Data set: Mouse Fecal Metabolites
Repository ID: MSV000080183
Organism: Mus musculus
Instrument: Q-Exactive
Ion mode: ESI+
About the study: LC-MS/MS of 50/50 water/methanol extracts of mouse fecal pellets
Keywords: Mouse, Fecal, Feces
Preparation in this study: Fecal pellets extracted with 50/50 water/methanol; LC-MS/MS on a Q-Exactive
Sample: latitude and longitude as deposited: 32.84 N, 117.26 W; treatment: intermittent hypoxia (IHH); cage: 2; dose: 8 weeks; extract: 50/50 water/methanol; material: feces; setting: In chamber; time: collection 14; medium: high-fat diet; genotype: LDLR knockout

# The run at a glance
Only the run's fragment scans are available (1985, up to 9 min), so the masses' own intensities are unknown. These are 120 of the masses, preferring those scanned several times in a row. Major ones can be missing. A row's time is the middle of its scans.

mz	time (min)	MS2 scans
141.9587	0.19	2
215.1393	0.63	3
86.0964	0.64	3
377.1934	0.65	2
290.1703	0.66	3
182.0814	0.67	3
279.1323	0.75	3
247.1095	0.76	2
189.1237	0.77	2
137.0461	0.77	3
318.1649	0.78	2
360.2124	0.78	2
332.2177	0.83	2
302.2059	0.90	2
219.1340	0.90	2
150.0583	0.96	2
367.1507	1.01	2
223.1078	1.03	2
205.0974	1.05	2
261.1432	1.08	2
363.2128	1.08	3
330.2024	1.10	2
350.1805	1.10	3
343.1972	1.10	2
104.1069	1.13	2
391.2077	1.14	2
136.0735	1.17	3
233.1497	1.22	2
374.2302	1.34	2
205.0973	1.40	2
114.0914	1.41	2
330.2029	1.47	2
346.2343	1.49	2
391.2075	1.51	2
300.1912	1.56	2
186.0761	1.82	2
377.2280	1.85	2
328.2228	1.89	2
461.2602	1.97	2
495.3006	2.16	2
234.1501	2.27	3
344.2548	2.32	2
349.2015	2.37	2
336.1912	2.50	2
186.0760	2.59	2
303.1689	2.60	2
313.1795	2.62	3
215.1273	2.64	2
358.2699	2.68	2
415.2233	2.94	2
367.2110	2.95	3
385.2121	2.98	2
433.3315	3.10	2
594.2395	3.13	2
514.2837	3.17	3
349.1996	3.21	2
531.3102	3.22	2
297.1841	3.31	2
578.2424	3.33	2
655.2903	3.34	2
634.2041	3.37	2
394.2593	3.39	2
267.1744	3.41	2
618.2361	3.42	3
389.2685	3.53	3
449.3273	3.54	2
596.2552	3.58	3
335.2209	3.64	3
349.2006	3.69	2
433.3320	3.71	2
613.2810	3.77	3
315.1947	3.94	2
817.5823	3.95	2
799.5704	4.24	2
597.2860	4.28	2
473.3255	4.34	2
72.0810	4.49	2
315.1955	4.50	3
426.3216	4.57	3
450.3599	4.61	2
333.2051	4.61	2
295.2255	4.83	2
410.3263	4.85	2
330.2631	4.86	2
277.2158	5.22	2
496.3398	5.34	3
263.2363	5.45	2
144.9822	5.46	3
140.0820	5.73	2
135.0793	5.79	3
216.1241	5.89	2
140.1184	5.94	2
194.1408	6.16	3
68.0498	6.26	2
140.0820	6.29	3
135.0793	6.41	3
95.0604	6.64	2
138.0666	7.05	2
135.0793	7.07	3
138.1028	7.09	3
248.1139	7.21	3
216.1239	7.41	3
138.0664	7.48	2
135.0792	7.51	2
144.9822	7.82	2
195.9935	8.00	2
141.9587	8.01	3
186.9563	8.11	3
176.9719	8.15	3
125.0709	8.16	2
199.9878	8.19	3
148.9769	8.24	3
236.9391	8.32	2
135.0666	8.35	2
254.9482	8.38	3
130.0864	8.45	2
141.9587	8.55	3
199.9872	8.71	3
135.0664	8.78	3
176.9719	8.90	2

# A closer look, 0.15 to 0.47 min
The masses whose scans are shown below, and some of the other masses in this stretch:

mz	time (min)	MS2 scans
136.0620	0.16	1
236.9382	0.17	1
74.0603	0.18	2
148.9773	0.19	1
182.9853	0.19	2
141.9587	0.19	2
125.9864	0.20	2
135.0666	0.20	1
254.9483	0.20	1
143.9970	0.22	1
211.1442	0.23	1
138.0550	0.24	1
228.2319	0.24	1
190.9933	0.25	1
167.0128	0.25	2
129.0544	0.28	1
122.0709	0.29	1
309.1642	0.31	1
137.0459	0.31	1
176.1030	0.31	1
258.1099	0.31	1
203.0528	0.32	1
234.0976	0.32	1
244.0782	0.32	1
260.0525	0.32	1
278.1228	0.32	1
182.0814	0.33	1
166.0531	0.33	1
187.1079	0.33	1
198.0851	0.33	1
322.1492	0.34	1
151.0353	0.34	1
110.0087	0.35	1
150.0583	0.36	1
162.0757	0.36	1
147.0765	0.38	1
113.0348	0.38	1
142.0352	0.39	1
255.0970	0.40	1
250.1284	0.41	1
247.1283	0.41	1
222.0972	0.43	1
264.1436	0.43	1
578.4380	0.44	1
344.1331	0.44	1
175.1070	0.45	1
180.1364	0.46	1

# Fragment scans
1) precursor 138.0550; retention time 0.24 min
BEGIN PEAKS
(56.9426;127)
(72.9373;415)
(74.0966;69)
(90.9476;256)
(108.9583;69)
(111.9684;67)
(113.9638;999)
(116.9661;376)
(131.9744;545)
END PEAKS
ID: Best ion formula, uncertain: C7H8NO2+. Much of the strong signal is not assigned to this ion.

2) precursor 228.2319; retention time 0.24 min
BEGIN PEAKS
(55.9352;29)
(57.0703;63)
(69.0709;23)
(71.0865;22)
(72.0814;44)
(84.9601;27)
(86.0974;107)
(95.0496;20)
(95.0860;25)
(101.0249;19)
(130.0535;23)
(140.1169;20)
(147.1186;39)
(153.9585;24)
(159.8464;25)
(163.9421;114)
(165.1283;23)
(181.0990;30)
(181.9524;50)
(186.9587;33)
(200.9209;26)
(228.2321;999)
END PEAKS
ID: Best ion formula, uncertain: C14H30NO+. This scan alone may not settle the call.

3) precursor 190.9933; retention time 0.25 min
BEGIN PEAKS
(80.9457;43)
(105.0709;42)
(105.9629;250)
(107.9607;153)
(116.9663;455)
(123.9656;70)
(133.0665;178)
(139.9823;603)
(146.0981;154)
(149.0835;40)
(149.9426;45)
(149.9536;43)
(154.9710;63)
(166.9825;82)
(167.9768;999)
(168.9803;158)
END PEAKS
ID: Reads as inorganic or metal-containing ion.

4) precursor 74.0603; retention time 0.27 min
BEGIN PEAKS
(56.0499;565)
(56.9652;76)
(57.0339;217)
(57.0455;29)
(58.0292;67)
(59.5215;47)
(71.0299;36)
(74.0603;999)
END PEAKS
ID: Fragments: 58.0292 C2H4NO+, 57.0339 C3H5O+, 56.0499 C3H6N+. Ion C3H8NO+, likely [M+H]+ of C3H7NO; structure open.
Ranked candidates for C3H7NO [M+H]+:
  0.26 Aminoacetone, CC(=O)CN
  0.04 Propanamide, CCC(N)=O
  0.03 3-Aminopropanal, NCCC=O
  0.67 something else

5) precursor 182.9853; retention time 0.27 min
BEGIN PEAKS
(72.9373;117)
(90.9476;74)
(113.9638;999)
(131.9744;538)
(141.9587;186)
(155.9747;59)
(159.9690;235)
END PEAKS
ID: Reads as inorganic or metal-containing ion.

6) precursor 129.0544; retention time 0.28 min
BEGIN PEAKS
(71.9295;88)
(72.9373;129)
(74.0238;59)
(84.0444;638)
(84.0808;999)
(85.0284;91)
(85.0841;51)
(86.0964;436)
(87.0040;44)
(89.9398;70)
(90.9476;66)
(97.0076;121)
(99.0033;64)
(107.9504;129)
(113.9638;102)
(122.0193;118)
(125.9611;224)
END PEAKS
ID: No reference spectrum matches. Formula: undetermined. Small ions: 85.0284 C4H5O2+, 84.0444 C4H6NO+, 74.0238 C2H4NO2+. Often a marker: 84.0444 (glutamate or glutamine fragment); isomers are possible.

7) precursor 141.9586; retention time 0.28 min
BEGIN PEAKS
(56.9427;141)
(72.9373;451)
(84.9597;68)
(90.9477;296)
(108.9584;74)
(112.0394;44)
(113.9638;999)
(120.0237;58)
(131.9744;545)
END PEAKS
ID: Reads as iron adduct ion (FeC3H4NO2+).

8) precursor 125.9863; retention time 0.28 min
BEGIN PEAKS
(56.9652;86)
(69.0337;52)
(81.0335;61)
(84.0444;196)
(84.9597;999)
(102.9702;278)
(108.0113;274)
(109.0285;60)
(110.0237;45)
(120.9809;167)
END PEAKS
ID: Reads as calcium adduct ion (CaC3H4NO2+).

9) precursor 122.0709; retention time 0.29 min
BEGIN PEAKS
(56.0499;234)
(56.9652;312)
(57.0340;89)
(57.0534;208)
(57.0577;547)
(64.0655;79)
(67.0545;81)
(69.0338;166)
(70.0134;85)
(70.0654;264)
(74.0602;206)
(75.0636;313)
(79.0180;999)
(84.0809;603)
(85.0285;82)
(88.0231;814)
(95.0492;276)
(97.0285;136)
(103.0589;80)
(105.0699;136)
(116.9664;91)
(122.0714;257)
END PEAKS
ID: Best ion formula, uncertain: C6H8N3+. This spectrum alone may not be enough to confirm it. Much of the strong signal is not assigned to this ion.

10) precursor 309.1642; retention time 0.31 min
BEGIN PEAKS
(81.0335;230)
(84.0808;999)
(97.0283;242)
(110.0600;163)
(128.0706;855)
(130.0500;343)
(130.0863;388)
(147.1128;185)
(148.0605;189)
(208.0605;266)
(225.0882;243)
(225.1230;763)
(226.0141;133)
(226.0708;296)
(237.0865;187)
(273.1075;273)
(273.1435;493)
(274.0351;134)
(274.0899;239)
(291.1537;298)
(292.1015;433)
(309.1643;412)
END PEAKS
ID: Assigned product ions: 128.0706 C6H10NO2+, 84.0808 C5H10N+. Likely fructosyl-lysine, NC(CCCCNCC(=O)C(O)C(O)C(O)CO)C(=O)O (C12H24N2O7, [M+H]+).
Ranked candidates for C12H24N2O7 [M+H]+:
  0.76 fructosyl-lysine, NC(CCCCNCC(=O)C(O)C(O)C(O)CO)C(=O)O
  0.24 something else

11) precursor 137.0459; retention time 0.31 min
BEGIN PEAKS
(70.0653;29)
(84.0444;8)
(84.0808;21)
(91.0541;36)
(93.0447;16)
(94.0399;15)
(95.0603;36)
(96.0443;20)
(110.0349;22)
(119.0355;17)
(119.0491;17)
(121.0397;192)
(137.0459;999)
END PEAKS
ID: Fragments: 119.0355 C5H3N4+, 110.0349 C4H4N3O+, 94.0399 C4H4N3+. Ion C5H5N4O+, likely [M+H]+ of C5H4N4O; structure open.

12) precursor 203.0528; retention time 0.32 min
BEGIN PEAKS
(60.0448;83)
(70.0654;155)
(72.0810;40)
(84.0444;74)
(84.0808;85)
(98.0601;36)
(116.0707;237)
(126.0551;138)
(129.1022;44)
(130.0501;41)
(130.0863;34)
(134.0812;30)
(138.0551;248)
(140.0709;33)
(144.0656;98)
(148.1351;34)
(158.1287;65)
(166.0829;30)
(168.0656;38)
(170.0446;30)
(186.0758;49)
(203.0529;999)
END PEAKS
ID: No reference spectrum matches. Formula: undetermined. Small ions: 130.0501 C5H8NO3+, 84.0444 C4H6NO+, 60.0448 C2H6NO+. Often a marker: 84.0444 (glutamate or glutamine fragment); isomers are possible.

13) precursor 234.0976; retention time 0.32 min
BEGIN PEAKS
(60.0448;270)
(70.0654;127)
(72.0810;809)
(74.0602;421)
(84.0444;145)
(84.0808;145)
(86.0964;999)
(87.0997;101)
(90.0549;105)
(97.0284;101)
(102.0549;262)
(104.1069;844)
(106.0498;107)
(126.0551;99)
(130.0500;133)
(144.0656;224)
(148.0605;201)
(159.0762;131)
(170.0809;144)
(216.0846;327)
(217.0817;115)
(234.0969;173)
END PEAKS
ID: Ion C9H16NO6+, likely [M+H]+ of C9H15NO6; structure open. This scan alone may not settle the call.
Ranked candidates for C9H15NO6 [M+H]+:
  0.07 CC(O)C(NC(=O)CCCC(=O)O)C(=O)O (in silico)
  0.03 CC(O)CC(=O)C(=O)NC(C(=O)O)C(C)O (in silico)
  0.90 something else

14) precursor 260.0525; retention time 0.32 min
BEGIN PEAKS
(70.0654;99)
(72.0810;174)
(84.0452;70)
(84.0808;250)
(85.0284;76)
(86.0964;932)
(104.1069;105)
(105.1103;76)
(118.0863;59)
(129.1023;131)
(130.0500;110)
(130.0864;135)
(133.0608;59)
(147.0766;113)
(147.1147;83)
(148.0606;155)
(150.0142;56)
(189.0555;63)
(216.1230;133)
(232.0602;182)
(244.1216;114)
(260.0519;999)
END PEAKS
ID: Best ion formula, uncertain: C8H15KNO6+. This ion alone may not settle the call.

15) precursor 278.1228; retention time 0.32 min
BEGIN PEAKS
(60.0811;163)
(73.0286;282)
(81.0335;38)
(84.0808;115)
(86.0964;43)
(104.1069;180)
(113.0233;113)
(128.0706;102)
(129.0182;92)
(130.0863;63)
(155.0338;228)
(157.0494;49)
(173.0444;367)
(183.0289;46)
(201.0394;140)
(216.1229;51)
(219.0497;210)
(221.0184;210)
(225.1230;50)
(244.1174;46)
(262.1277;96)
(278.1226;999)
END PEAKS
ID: Best ion formula, uncertain: C11H20NO7+.

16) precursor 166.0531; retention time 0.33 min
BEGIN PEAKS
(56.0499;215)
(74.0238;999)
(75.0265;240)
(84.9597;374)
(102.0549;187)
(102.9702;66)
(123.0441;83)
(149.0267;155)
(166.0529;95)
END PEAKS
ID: Likely Methionine sulfoxide, C[S+]([O-])CCC(N)C(=O)O (C5H11NO3S, [M+H]+).
Ranked candidates for C5H11NO3S [M+H]+:
  0.81 Methionine sulfoxide, C[S+]([O-])CCC(N)C(=O)O
  0.19 something else

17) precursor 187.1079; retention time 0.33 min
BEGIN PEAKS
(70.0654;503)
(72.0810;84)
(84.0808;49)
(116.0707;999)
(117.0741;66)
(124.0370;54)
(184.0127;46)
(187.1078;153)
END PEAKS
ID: Likely Alanyl-proline, CC(N)C(=O)N1CCCC1C(=O)O or a close isomer (C8H14N2O3, [M+H]+).

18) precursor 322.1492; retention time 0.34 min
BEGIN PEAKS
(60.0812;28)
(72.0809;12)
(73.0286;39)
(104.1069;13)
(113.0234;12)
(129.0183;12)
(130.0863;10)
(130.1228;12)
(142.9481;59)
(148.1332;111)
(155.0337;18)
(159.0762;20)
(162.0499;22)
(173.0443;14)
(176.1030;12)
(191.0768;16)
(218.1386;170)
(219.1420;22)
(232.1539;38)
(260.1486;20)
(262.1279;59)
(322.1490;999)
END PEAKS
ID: Best ion formula, uncertain: C13H24NO8+.

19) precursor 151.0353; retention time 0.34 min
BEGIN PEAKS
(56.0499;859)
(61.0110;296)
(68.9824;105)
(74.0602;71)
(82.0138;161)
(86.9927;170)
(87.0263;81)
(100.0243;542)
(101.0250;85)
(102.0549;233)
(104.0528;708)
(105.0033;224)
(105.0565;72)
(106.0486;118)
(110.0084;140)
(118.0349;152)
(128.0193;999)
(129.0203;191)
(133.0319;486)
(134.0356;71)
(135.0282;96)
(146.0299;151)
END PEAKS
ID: Reads as magnesium adduct ion (MgC5H7N2O2+). This scan alone may not settle the call.

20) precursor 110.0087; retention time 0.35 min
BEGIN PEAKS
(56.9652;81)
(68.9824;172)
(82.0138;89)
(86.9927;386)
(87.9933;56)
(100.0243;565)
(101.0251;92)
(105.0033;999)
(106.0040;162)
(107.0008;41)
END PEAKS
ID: Reads as magnesium adduct ion (MgC3H4NO2+).

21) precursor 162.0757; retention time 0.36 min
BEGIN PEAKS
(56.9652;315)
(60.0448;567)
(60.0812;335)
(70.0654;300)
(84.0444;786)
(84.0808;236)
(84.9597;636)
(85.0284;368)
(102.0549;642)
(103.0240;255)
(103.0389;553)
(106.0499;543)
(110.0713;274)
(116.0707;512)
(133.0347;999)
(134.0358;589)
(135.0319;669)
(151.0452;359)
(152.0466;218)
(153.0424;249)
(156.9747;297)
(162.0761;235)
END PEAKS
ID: Fragment formulas: 102.0549 C4H8NO2+, 84.0444 C4H6NO+, 60.0448 C2H6NO+. Ion C6H12NO4+, likely [M+H]+ of C6H11NO4; structure open.

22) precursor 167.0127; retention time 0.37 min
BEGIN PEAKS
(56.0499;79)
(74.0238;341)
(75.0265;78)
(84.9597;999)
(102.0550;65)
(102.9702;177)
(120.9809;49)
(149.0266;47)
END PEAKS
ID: Reads as calcium adduct ion (CaC5H7N2O2+). This scan alone may not settle the call.

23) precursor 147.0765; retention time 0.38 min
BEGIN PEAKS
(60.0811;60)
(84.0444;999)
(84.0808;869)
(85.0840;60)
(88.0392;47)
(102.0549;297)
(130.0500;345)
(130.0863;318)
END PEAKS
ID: Peaks explained: 130.0500 C5H8NO3+, 84.0444 C4H6NO+. Likely Glutamine, NC(=O)CCC(N)C(=O)O (C5H10N2O3, [M+H]+).
Ranked candidates for C5H10N2O3 [M+H]+:
  0.88 Glutamine, NC(=O)CCC(N)C(=O)O
  0.12 something else

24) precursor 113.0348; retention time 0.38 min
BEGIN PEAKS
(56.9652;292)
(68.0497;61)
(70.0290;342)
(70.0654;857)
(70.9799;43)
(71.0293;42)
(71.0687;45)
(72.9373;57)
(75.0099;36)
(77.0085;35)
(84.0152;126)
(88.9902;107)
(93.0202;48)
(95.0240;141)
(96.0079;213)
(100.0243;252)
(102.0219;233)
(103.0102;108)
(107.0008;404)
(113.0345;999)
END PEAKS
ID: Ion formula C4H5N2O2+; adduct and structure open.

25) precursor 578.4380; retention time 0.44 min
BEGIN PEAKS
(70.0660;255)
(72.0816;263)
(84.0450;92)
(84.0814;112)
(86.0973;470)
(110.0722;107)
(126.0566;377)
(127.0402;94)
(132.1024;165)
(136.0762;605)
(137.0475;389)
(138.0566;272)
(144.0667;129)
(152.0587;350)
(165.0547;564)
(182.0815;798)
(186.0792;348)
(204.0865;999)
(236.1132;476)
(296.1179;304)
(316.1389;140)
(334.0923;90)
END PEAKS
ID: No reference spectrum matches. Formula: undetermined. Small ions: 136.0762 C8H10NO+, 132.1024 C6H14NO2+, 86.0973 C5H12N+, 72.0816 C4H10N+, 70.0660 C4H8N+. Often a marker: 136.0762 (tyrosine immonium), 86.0973 (leucine or isoleucine immonium), 70.0660 (proline immonium); isomers are possible.

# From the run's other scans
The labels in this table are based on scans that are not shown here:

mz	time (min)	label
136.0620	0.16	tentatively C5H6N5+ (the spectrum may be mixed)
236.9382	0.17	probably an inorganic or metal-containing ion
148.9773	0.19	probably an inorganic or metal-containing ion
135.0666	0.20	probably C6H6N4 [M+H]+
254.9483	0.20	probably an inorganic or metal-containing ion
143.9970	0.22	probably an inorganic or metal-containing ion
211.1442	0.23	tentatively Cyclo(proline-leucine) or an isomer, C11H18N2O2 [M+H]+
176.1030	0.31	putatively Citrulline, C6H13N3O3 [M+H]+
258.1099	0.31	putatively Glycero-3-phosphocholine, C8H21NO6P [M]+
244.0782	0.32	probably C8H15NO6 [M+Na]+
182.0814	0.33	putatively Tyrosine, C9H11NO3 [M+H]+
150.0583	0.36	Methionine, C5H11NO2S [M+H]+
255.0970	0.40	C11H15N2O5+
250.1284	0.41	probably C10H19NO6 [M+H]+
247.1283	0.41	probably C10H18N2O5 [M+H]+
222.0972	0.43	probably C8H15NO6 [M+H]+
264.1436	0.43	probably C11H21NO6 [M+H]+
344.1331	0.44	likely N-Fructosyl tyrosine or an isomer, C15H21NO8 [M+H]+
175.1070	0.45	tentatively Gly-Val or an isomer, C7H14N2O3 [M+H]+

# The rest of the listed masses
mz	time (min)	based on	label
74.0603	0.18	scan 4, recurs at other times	probably C3H7NO [M+H]+ (perhaps background, or a peak's tail)
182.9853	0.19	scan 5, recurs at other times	probably an inorganic or metal-containing ion (perhaps background, or a peak's tail)
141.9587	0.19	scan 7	probably an iron adduct ion
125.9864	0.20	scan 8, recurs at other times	probably a calcium adduct ion (perhaps background, or a peak's tail)
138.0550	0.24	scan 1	tentatively C7H8NO2+ (the spectrum may be mixed)
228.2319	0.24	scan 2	tentatively C14H30NO+
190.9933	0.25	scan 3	probably an inorganic or metal-containing ion
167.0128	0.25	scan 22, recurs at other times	probably a calcium adduct ion (perhaps background, or a peak's tail)
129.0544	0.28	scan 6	unknown
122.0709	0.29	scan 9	tentatively C6H8N3+ (the spectrum may be mixed)
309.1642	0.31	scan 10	likely fructosyl-lysine, C12H24N2O7 [M+H]+
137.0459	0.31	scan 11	probably C5H4N4O [M+H]+
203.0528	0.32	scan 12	unknown
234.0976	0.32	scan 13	probably C9H15NO6 [M+H]+
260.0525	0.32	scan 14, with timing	probably [M+K]+ of the molecule that gives 244.0782 (C8H15NO6)
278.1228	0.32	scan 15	tentatively C11H20NO7+
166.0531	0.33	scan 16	likely Methionine sulfoxide, C5H11NO3S [M+H]+
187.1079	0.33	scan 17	likely Alanyl-proline or an isomer, C8H14N2O3 [M+H]+
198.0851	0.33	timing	probably [M+Na]+ of the molecule that gives 176.1030 (putatively Citrulline)
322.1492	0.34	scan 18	tentatively C13H24NO8+
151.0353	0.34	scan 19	probably a magnesium adduct ion
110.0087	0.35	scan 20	probably a magnesium adduct ion
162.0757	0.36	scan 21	probably C6H11NO4 [M+H]+
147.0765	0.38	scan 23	likely Glutamine, C5H10N2O3 [M+H]+
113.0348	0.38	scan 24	probably C4H5N2O2+
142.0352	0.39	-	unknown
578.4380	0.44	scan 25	unknown
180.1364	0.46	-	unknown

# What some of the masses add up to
- At 0.31 min, 2 masses probably come from one molecule, putatively Citrulline (C6H13N3O3): 176.1030 [M+H]+ and 198.0851 [M+Na]+.
- At 0.32 min, 2 masses probably come from one molecule, C8H15NO6: 244.0782 [M+Na]+ and 260.0525 [M+K]+.